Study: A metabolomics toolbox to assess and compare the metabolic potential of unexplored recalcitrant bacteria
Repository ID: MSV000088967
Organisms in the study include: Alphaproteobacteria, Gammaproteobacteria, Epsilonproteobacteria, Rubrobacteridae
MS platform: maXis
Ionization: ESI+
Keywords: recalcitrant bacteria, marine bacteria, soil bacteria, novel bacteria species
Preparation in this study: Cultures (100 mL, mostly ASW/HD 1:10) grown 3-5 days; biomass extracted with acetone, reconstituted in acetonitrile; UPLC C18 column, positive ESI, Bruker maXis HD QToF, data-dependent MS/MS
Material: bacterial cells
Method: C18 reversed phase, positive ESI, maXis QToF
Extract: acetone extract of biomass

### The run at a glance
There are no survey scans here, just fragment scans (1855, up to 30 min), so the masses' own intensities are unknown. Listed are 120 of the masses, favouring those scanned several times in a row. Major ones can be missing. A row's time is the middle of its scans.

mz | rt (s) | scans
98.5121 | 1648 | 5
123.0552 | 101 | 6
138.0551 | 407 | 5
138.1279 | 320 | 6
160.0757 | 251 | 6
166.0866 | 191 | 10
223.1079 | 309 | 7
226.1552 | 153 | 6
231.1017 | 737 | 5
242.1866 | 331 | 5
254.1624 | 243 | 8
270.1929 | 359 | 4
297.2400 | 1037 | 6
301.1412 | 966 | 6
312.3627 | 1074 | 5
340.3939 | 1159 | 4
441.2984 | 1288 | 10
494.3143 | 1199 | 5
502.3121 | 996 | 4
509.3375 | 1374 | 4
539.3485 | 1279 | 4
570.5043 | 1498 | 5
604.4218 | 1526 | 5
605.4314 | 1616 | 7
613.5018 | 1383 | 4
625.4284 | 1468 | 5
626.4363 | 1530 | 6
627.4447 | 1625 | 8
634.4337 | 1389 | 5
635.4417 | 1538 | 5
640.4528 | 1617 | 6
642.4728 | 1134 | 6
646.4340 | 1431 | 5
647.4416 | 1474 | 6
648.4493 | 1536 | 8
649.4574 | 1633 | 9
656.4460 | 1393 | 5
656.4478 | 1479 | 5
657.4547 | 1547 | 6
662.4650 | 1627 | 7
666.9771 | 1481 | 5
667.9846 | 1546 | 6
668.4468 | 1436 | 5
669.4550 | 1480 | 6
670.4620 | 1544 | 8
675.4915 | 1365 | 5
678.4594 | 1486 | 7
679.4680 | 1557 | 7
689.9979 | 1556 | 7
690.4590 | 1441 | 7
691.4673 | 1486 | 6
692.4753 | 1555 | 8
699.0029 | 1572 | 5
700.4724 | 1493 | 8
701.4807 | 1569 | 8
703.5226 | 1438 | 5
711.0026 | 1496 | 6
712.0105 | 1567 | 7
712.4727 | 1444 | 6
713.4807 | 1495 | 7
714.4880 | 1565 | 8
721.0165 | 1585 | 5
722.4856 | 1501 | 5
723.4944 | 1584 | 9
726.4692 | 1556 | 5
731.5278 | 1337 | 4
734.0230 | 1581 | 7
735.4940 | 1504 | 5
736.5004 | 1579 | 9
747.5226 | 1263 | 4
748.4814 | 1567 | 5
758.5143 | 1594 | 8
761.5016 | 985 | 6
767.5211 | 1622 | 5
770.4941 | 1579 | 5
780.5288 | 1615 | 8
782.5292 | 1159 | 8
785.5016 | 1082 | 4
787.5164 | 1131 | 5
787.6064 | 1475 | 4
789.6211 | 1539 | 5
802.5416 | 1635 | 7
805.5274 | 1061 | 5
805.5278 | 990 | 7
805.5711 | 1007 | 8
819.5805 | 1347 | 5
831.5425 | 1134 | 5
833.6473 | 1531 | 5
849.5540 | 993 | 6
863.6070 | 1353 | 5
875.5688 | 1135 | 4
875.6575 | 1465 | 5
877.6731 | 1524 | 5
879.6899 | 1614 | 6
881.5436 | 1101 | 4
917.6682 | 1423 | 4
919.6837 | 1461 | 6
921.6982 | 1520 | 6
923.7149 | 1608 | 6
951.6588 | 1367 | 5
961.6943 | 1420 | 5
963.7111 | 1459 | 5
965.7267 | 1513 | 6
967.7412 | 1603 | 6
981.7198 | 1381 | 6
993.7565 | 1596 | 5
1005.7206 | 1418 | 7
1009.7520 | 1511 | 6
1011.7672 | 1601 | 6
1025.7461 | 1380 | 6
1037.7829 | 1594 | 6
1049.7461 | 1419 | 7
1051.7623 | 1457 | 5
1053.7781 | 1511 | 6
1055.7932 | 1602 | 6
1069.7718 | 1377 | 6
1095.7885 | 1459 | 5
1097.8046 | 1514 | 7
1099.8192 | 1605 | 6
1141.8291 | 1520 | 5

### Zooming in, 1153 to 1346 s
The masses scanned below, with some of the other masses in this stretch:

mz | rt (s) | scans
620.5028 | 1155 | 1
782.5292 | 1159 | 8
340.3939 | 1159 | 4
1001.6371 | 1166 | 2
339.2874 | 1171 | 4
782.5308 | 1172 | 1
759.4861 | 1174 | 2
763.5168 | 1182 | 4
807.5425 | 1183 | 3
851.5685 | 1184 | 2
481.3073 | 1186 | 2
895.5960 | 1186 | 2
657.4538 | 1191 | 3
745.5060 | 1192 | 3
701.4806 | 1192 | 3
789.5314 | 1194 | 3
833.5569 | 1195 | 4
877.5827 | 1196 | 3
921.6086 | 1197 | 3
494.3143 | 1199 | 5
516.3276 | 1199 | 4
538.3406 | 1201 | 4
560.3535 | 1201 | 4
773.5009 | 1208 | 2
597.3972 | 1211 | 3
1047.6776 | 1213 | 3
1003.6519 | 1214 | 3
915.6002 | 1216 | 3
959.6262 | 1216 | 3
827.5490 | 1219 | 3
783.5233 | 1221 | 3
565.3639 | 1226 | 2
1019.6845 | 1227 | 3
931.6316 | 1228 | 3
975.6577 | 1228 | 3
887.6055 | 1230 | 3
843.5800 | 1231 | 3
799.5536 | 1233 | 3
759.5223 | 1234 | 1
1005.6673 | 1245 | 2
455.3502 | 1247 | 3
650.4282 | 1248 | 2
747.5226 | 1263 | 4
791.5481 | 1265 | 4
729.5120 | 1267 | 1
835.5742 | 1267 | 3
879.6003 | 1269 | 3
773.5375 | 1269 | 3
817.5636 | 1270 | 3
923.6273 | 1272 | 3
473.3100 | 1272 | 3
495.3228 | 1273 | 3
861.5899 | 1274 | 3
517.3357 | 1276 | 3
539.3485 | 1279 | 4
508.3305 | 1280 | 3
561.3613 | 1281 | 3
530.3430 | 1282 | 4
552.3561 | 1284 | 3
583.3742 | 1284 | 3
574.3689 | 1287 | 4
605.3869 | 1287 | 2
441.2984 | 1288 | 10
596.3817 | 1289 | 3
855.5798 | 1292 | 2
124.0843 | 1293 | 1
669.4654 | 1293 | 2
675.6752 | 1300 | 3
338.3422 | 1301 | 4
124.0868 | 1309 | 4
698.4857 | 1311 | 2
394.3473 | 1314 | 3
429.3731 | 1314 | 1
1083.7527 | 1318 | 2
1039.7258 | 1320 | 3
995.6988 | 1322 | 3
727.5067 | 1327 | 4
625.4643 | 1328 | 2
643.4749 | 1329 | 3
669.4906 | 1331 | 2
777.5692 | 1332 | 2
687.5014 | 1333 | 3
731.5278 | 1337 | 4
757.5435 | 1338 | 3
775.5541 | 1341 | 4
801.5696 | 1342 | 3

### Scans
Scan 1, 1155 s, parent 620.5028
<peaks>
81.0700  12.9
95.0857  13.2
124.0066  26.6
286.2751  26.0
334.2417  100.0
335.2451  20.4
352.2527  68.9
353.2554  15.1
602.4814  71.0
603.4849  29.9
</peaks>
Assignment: By mass alone: 95.0857 C7H11+, 81.0700 C6H9+.

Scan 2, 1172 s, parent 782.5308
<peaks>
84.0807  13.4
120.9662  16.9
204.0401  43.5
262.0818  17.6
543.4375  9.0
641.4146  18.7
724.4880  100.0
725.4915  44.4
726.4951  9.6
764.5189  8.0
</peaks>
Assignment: By mass alone: 84.0807 C5H10N+.

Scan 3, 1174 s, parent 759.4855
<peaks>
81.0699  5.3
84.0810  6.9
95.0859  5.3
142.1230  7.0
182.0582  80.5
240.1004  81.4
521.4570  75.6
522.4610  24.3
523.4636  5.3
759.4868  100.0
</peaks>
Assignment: By mass alone: 142.1230 C8H16NO+, 95.0859 C7H11+, 84.0810 C5H10N+, 81.0699 C6H9+.

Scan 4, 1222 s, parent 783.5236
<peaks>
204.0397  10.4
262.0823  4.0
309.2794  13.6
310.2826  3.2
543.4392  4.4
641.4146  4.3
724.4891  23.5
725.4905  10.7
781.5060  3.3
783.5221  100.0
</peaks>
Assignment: Not annotated.

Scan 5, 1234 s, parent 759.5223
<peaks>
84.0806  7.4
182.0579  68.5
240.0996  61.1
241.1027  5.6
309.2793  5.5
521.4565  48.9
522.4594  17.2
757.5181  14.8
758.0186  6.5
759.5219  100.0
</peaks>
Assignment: By mass alone: 84.0806 C5H10N+.

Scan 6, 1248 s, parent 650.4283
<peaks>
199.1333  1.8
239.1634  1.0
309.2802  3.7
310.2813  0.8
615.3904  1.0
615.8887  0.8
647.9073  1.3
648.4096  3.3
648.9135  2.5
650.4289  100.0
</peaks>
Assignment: Mass differences fit H2O + NH3 to 615.3904.

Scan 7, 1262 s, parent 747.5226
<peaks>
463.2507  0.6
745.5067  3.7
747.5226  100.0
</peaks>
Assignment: The ion is C38H76NaO12+. This ion alone may not settle the call.

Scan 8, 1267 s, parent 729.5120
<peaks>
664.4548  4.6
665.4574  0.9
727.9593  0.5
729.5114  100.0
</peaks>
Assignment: Tentative composition C46H70N2O3P+. (p = 0.61)

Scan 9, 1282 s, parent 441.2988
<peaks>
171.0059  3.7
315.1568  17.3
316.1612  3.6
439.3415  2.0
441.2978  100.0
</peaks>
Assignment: [M+Na]+ of C26H42O4; a weak lead is Diisononyl phthalate, CC(C)CCCCCCOC(=O)c1ccccc1C(=O)OCCCCCCC(C)C or something close to it. (p = 0.52).
Peak formulas, by exact mass: 441.2978 precursor; 315.1568 C17H24NaO4+

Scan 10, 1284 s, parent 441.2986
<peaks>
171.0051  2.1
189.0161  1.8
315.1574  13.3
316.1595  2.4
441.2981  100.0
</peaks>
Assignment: [M+Na]+ of C26H42O4; a weak lead is Diisononyl phthalate, CC(C)CCCCCCOC(=O)c1ccccc1C(=O)OCCCCCCC(C)C or something close to it. (p = 0.52).
Peak formulas, by exact mass: 441.2981 precursor; 315.1574 C17H24NaO4+; 189.0161 C8H6NaO4+

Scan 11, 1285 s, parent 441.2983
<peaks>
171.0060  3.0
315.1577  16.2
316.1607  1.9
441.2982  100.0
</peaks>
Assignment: [M+Na]+ of C26H42O4; a weak lead is Diisononyl phthalate, CC(C)CCCCCCOC(=O)c1ccccc1C(=O)OCCCCCCC(C)C or something close to it. (p = 0.52).
Peak formulas, by exact mass: 441.2982 precursor; 315.1577 C17H24NaO4+

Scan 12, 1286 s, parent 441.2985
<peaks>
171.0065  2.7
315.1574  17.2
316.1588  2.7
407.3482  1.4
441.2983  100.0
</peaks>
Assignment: Tentative composition C26H42NaO4+. This spectrum alone may not be enough to confirm it. (p = 0.76).
Peak formulas, by exact mass: 441.2983 precursor; 315.1574 C17H24NaO4+
Chance of each structure for C26H42O4 [M+Na]+: 37% Diisononyl phthalate, CC(C)CCCCCCOC(=O)c1ccccc1C(=O)OCCCCCCC(C)C; 9% Bis(3,5,5-trimethylhexyl) phthalate, CC(CCOC(=O)c1ccccc1C(=O)OCCC(C)CC(C)(C)C)CC(C)(C)C; 6% bis(2,4-dimethylheptyl) benzene-1,2-dicarboxylate, CCCC(C)CC(C)COC(=O)c1ccccc1C(=O)OCC(C)CC(C)CCC; 4% Dinonyl phthalate, CCCCCCCCCOC(=O)c1ccccc1C(=O)OCCCCCCCCC; 3% Di(2,6-dimethyl-4-heptyl) phthalate, CC(C)CC(CC(C)C)OC(=O)c1ccccc1C(=O)OC(CC(C)C)CC(C)C; 41% something else

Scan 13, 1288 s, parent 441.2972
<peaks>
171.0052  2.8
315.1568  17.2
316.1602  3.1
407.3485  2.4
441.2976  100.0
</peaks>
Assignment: [M+Na]+ of C26H42O4; a weak lead is Diisononyl phthalate, CC(C)CCCCCCOC(=O)c1ccccc1C(=O)OCCCCCCC(C)C or something close to it. (p = 0.52). Likely class: Benzene and substituted derivatives.
Peak formulas, by exact mass: 441.2976 precursor; 315.1568 C17H24NaO4+

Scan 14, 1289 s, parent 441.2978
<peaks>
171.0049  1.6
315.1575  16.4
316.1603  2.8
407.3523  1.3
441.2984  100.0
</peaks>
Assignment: [M+Na]+ of C26H42O4; a weak lead is Diisononyl phthalate, CC(C)CCCCCCOC(=O)c1ccccc1C(=O)OCCCCCCC(C)C or something close to it. (p = 0.52). Likely class: Benzene and substituted derivatives.
Peak formulas, by exact mass: 441.2984 precursor; 315.1575 C17H24NaO4+

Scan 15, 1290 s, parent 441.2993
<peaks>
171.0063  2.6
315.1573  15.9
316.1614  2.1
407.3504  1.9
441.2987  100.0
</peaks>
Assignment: [M+Na]+ of C26H42O4; a weak lead is Diisononyl phthalate, CC(C)CCCCCCOC(=O)c1ccccc1C(=O)OCCCCCCC(C)C or something close to it. (p = 0.52). Likely class: Benzene and substituted derivatives.
Peak formulas, by exact mass: 441.2987 precursor; 315.1573 C17H24NaO4+

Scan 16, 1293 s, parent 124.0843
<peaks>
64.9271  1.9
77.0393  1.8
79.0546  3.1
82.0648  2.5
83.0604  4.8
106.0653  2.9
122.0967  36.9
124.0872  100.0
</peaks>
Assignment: Unassigned.

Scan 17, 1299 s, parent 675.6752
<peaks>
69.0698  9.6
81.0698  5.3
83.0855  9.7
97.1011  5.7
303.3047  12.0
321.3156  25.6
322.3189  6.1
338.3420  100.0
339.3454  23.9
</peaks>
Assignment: The ion is C44H87N2O2+. (p = 0.99).
Peak formulas, by exact mass: 338.3420 C22H44NO+; 321.3156 C22H41O+; 303.3047 C22H39+; 97.1011 C7H13+; 83.0855 C6H11+; 81.0698 C6H9+; 69.0698 C5H9+

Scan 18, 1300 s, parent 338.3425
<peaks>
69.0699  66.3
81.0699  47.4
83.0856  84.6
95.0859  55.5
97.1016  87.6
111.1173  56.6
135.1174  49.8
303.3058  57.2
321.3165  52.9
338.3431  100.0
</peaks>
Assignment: [M+H]+ of FA 22:1 amide, C22H43NO; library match, given at the level the spectrum supports. The chain is known only by its carbons and double bonds.
Peak formulas, by exact mass: 338.3431 precursor; 321.3165 C22H41O+ loss of NH3; 303.3058 C22H39+ loss of H2O + NH3; 135.1174 C10H15+; 111.1173 C8H15+; 97.1016 C7H13+; 95.0859 C7H11+; 83.0856 C6H11+; 81.0699 C6H9+; 69.0699 C5H9+

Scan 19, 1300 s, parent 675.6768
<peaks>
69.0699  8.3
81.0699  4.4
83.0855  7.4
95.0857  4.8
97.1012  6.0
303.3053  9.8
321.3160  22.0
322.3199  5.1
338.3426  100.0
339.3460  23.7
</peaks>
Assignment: Elutes with scan 18, and together they fit one molecule, C22H43NO, as [M+H]+ there and [2M+H]+ here. The ion is then C44H87N2O2+.
Peak formulas, by exact mass: 338.3426 C22H44NO+; 321.3160 C22H41O+; 303.3053 C22H39+; 97.1012 C7H13+; 95.0857 C7H11+; 83.0855 C6H11+; 81.0699 C6H9+; 69.0699 C5H9+

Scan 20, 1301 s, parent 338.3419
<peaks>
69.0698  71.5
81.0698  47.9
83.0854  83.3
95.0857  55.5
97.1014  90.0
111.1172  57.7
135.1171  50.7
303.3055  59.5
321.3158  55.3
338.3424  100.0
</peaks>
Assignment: C22H43NO, seen as [M+H]+: FA 22:1 amide.
Peak formulas, by exact mass: 338.3424 precursor; 321.3158 C22H41O+ loss of NH3; 303.3055 C22H39+ loss of H2O + NH3; 135.1171 C10H15+; 111.1172 C8H15+; 97.1014 C7H13+; 95.0857 C7H11+; 83.0854 C6H11+; 81.0698 C6H9+; 69.0698 C5H9+

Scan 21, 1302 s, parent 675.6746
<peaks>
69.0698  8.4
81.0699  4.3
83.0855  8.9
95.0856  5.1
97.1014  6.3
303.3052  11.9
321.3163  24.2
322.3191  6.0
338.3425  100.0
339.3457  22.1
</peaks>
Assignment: Elutes with scan 18, and together they fit one molecule, C22H43NO, as [M+H]+ there and [2M+H]+ here. So this ion is probably C44H87N2O2+.
Peak formulas, by exact mass: 338.3425 C22H44NO+; 321.3163 C22H41O+; 303.3052 C22H39+; 97.1014 C7H13+; 95.0856 C7H11+; 83.0855 C6H11+; 81.0699 C6H9+; 69.0698 C5H9+

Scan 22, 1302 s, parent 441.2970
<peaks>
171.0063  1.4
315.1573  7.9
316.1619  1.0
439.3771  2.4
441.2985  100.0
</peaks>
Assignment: [M+Na]+ of C26H42O4; a weak lead is Diisononyl phthalate, CC(C)CCCCCCOC(=O)c1ccccc1C(=O)OCCCCCCC(C)C or something close to it. (p = 0.68). Likely class: Benzene and substituted derivatives. This scan alone may not settle the call.
Peak formulas, by exact mass: 441.2985 precursor; 315.1573 C17H24NaO4+
Chance of each structure for C26H42O4 [M+Na]+: 42% Diisononyl phthalate, CC(C)CCCCCCOC(=O)c1ccccc1C(=O)OCCCCCCC(C)C; 10% Bis(3,5,5-trimethylhexyl) phthalate, CC(CCOC(=O)c1ccccc1C(=O)OCCC(C)CC(C)(C)C)CC(C)(C)C; 6% bis(2,4-dimethylheptyl) benzene-1,2-dicarboxylate, CCCC(C)CC(C)COC(=O)c1ccccc1C(=O)OCC(C)CC(C)CCC; 4% Dinonyl phthalate, CCCCCCCCCOC(=O)c1ccccc1C(=O)OCCCCCCCCC; 3% Di(2,6-dimethyl-4-heptyl) phthalate, CC(C)CC(CC(C)C)OC(=O)c1ccccc1C(=O)OC(CC(C)C)CC(C)C; 35% something else

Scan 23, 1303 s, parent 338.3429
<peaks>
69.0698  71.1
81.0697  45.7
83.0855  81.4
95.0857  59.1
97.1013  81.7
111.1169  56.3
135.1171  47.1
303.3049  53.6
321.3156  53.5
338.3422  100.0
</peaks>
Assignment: The ion is C22H44NO+. (p = 1.00).
Peak formulas, by exact mass: 338.3422 precursor; 321.3156 C22H41O+ loss of NH3; 303.3049 C22H39+ loss of H2O + NH3; 135.1171 C10H15+; 111.1169 C8H15+; 97.1013 C7H13+; 95.0857 C7H11+; 83.0855 C6H11+; 81.0697 C6H9+; 69.0698 C5H9+

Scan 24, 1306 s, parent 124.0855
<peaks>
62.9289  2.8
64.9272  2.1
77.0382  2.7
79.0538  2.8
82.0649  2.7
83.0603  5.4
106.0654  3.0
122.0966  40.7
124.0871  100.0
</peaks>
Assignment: By mass alone: 83.0603 C4H7N2+, 82.0649 C5H8N+, 79.0538 C6H7+, 77.0382 C6H5+.

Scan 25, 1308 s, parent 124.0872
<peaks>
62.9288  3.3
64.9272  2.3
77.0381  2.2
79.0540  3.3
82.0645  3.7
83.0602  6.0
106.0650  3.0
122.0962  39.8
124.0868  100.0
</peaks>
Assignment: Tentative composition C6H10N3+.

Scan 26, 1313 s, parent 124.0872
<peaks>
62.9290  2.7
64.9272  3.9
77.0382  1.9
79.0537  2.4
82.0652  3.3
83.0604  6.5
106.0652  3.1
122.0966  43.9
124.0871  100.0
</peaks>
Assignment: Tentative composition C6H10N3+.

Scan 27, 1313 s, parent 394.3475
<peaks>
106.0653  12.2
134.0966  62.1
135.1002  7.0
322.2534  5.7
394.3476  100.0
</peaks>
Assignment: [M+H]+ of C28H43N; best candidate, uncertain: DODPA, CC(C)(C)CC(C)(C)c1ccc(Nc2ccc(C(C)(C)CC(C)(C)C)cc2)cc1. (p = 0.68). Likely class: Benzene and substituted derivatives.
Peak formulas, by exact mass: 394.3476 precursor; 322.2534 C23H32N+ loss of C5H12; 134.0966 C9H12N+; 106.0653 C7H8N+
Chance of each structure for C28H43N [M+H]+: 68% DODPA, CC(C)(C)CC(C)(C)c1ccc(Nc2ccc(C(C)(C)CC(C)(C)C)cc2)cc1; 12% CCCCCC(C)(C)c1ccc(Nc2ccc(C(C)(C)CCCCC)cc2)cc1; 4% CCC(C)(C)C(C)(C)c1ccc(Nc2ccc(C(C)(C)C(C)(C)CC)cc2)cc1; 16% something else

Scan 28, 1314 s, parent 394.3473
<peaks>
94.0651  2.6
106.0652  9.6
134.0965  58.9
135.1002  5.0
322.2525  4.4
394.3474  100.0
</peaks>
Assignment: [M+H]+ of C28H43N; best candidate, uncertain: DODPA, CC(C)(C)CC(C)(C)c1ccc(Nc2ccc(C(C)(C)CC(C)(C)C)cc2)cc1. (p = 0.68).
Peak formulas, by exact mass: 394.3474 precursor; 322.2525 C23H32N+ loss of C5H12; 134.0965 C9H12N+; 106.0652 C7H8N+; 94.0651 C6H8N+
Chance of each structure for C28H43N [M+H]+: 68% DODPA, CC(C)(C)CC(C)(C)c1ccc(Nc2ccc(C(C)(C)CC(C)(C)C)cc2)cc1; 12% CCCCCC(C)(C)c1ccc(Nc2ccc(C(C)(C)CCCCC)cc2)cc1; 4% CCC(C)(C)C(C)(C)c1ccc(Nc2ccc(C(C)(C)C(C)(C)CC)cc2)cc1; 16% something else

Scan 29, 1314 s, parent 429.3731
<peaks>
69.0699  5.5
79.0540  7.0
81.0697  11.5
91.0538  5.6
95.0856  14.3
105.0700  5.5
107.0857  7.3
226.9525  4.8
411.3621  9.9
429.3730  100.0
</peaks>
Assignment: The ion is C29H49O2+. (p = 0.99). Likely class: Steroids and steroid derivatives.
Peak formulas, by exact mass: 429.3730 precursor; 411.3621 C29H47O+ loss of H2O; 107.0857 C8H11+; 105.0700 C8H9+; 95.0856 C7H11+; 91.0538 C7H7+; 81.0697 C6H9+; 79.0540 C6H7+; 69.0699 C5H9+

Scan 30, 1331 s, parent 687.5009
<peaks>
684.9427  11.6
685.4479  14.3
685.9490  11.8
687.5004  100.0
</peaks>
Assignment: Likely inorganic or metal-containing ion. (p = 0.80)

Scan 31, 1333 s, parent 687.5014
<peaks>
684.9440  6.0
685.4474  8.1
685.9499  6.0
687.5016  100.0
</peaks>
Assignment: Likely inorganic or metal-containing ion. (p = 0.80)

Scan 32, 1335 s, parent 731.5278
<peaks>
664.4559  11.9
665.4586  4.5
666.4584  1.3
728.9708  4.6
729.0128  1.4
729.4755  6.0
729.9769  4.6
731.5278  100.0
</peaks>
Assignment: Tentative composition C38H76NaO11+. This ion alone may not settle the call.

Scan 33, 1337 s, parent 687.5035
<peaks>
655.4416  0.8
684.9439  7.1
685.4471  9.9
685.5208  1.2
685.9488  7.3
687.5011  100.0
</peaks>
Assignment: Likely inorganic or metal-containing ion. (p = 0.80)

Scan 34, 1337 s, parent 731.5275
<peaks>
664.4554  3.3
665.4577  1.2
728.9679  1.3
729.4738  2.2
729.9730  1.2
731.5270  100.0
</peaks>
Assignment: Tentative composition C38H76NaO11+. This ion alone may not settle the call.

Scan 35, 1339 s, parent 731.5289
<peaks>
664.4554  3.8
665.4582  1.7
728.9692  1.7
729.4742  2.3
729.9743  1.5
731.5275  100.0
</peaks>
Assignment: Tentative composition C38H76NaO11+. This ion alone may not settle the call.

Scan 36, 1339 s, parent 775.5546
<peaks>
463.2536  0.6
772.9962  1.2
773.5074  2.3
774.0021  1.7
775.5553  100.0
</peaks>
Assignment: Tentative composition C40H80NaO12+. This ion alone may not settle the call.

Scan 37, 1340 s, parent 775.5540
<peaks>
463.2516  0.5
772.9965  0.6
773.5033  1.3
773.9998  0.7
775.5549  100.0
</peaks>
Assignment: Tentative composition C40H80NaO12+. This ion alone may not settle the call.

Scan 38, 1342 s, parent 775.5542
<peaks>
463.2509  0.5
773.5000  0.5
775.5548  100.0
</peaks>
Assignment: Tentative composition C40H80NaO12+. This ion alone may not settle the call.

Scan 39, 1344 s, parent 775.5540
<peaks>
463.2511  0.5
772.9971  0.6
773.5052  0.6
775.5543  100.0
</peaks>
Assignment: Tentative composition C40H80NaO12+. This ion alone may not settle the call.

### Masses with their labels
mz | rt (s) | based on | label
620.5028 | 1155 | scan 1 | unknown
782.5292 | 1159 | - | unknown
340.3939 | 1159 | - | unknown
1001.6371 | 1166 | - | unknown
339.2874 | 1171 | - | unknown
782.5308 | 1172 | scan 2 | unknown
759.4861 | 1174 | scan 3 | unknown
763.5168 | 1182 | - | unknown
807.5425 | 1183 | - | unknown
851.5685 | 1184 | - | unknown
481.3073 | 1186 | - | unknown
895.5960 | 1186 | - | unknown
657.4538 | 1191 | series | probably an ethoxylated polymer, in a series 44.026 Da apart in neutral mass
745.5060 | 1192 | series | probably an ethoxylated polymer, in a series 44.026 Da apart in neutral mass
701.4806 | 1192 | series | probably an ethoxylated polymer, in a series 44.026 Da apart in neutral mass
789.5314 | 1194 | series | probably an ethoxylated polymer, in a series 44.026 Da apart in neutral mass
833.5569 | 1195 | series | probably an ethoxylated polymer, in a series 44.026 Da apart in neutral mass
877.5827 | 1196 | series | probably an ethoxylated polymer, in a series 44.026 Da apart in neutral mass
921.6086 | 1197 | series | probably an ethoxylated polymer, in a series 44.026 Da apart in neutral mass
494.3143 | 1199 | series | probably an ethoxylated polymer, in a series 44.026 Da apart in neutral mass
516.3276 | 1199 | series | probably an ethoxylated polymer, in a series 44.026 Da apart in neutral mass
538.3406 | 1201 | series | probably an ethoxylated polymer, in a series 44.026 Da apart in neutral mass
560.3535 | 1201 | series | probably an ethoxylated polymer, in a series 44.026 Da apart in neutral mass
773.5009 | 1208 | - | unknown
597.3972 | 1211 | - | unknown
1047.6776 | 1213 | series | probably an ethoxylated polymer, in a series 44.026 Da apart in neutral mass
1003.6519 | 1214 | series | probably an ethoxylated polymer, in a series 44.026 Da apart in neutral mass
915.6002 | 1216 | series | probably an ethoxylated polymer, in a series 44.026 Da apart in neutral mass
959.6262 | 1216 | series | probably an ethoxylated polymer, in a series 44.026 Da apart in neutral mass
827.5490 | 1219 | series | probably an ethoxylated polymer, in a series 44.026 Da apart in neutral mass
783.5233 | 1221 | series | probably an ethoxylated polymer, in a series 44.026 Da apart in neutral mass
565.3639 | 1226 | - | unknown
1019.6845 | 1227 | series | probably an ethoxylated polymer, in a series 44.026 Da apart in neutral mass
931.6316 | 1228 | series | probably an ethoxylated polymer, in a series 44.026 Da apart in neutral mass
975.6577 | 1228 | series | probably an ethoxylated polymer, in a series 44.026 Da apart in neutral mass
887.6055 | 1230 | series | probably an ethoxylated polymer, in a series 44.026 Da apart in neutral mass
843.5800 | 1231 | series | probably an ethoxylated polymer, in a series 44.026 Da apart in neutral mass
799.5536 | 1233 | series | probably an ethoxylated polymer, in a series 44.026 Da apart in neutral mass
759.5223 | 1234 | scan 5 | unknown
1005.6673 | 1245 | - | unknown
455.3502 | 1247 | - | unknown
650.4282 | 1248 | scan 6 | unknown
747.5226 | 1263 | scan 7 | probably C38H76NaO12+
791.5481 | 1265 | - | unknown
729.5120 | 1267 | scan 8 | tentatively C46H70N2O3P+
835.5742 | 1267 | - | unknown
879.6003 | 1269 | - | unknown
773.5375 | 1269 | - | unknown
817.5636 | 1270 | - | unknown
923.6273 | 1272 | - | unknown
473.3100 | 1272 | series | probably an ethoxylated polymer, in a series 44.026 Da apart in neutral mass
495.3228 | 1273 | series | probably an ethoxylated polymer, in a series 44.026 Da apart in neutral mass
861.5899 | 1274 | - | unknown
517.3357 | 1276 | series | probably an ethoxylated polymer, in a series 44.026 Da apart in neutral mass
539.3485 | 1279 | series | probably an ethoxylated polymer, in a series 44.026 Da apart in neutral mass
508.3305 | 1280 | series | probably an ethoxylated polymer, in a series 44.026 Da apart in neutral mass
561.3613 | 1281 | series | probably an ethoxylated polymer, in a series 44.026 Da apart in neutral mass
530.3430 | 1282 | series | probably an ethoxylated polymer, in a series 44.026 Da apart in neutral mass
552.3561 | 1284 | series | probably an ethoxylated polymer, in a series 44.026 Da apart in neutral mass
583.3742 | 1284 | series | probably an ethoxylated polymer, in a series 44.026 Da apart in neutral mass
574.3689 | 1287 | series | probably an ethoxylated polymer, in a series 44.026 Da apart in neutral mass
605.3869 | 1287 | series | probably an ethoxylated polymer, in a series 44.026 Da apart in neutral mass
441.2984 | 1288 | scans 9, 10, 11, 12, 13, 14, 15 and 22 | tentatively Diisononyl phthalate or an isomer, C26H42O4 [M+Na]+, usually a lab contaminant
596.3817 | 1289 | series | probably an ethoxylated polymer, in a series 44.026 Da apart in neutral mass
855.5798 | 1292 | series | probably an ethoxylated polymer, in a series 44.026 Da apart in neutral mass
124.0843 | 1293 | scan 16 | unknown
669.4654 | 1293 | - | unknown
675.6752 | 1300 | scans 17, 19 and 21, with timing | probably [2M+H]+ of the molecule that gives 338.3422 (putatively FA 22:1 amide), usually a lab contaminant
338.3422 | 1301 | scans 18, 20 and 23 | putatively FA 22:1 amide, C22H43NO [M+H]+, usually a lab contaminant
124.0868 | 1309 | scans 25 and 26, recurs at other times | tentatively C6H10N3+ (perhaps background, or a peak's tail)
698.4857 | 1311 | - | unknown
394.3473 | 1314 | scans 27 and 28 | tentatively DODPA, C28H43N [M+H]+, usually a lab contaminant
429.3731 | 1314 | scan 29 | C29H49O2+
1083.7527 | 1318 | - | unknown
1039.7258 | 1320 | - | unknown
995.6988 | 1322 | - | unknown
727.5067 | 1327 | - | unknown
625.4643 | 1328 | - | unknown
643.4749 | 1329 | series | probably an ethoxylated polymer, in a series 44.026 Da apart in neutral mass
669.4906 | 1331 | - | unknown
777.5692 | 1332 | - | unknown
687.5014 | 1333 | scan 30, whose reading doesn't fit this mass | probably an ethoxylated polymer, in a series 44.026 Da apart in neutral mass
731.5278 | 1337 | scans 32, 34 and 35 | tentatively C38H76NaO11+, in a PEG-type series, so probably a contaminant
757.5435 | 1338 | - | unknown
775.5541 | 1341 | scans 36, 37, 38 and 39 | tentatively C40H80NaO12+, in a PEG-type series, so probably a contaminant
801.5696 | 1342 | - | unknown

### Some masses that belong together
- At 1301 s, 2 masses probably come from one molecule, putatively FA 22:1 amide (C22H43NO), usually a lab contaminant: 338.3422 [M+H]+ and 675.6752 [2M+H]+.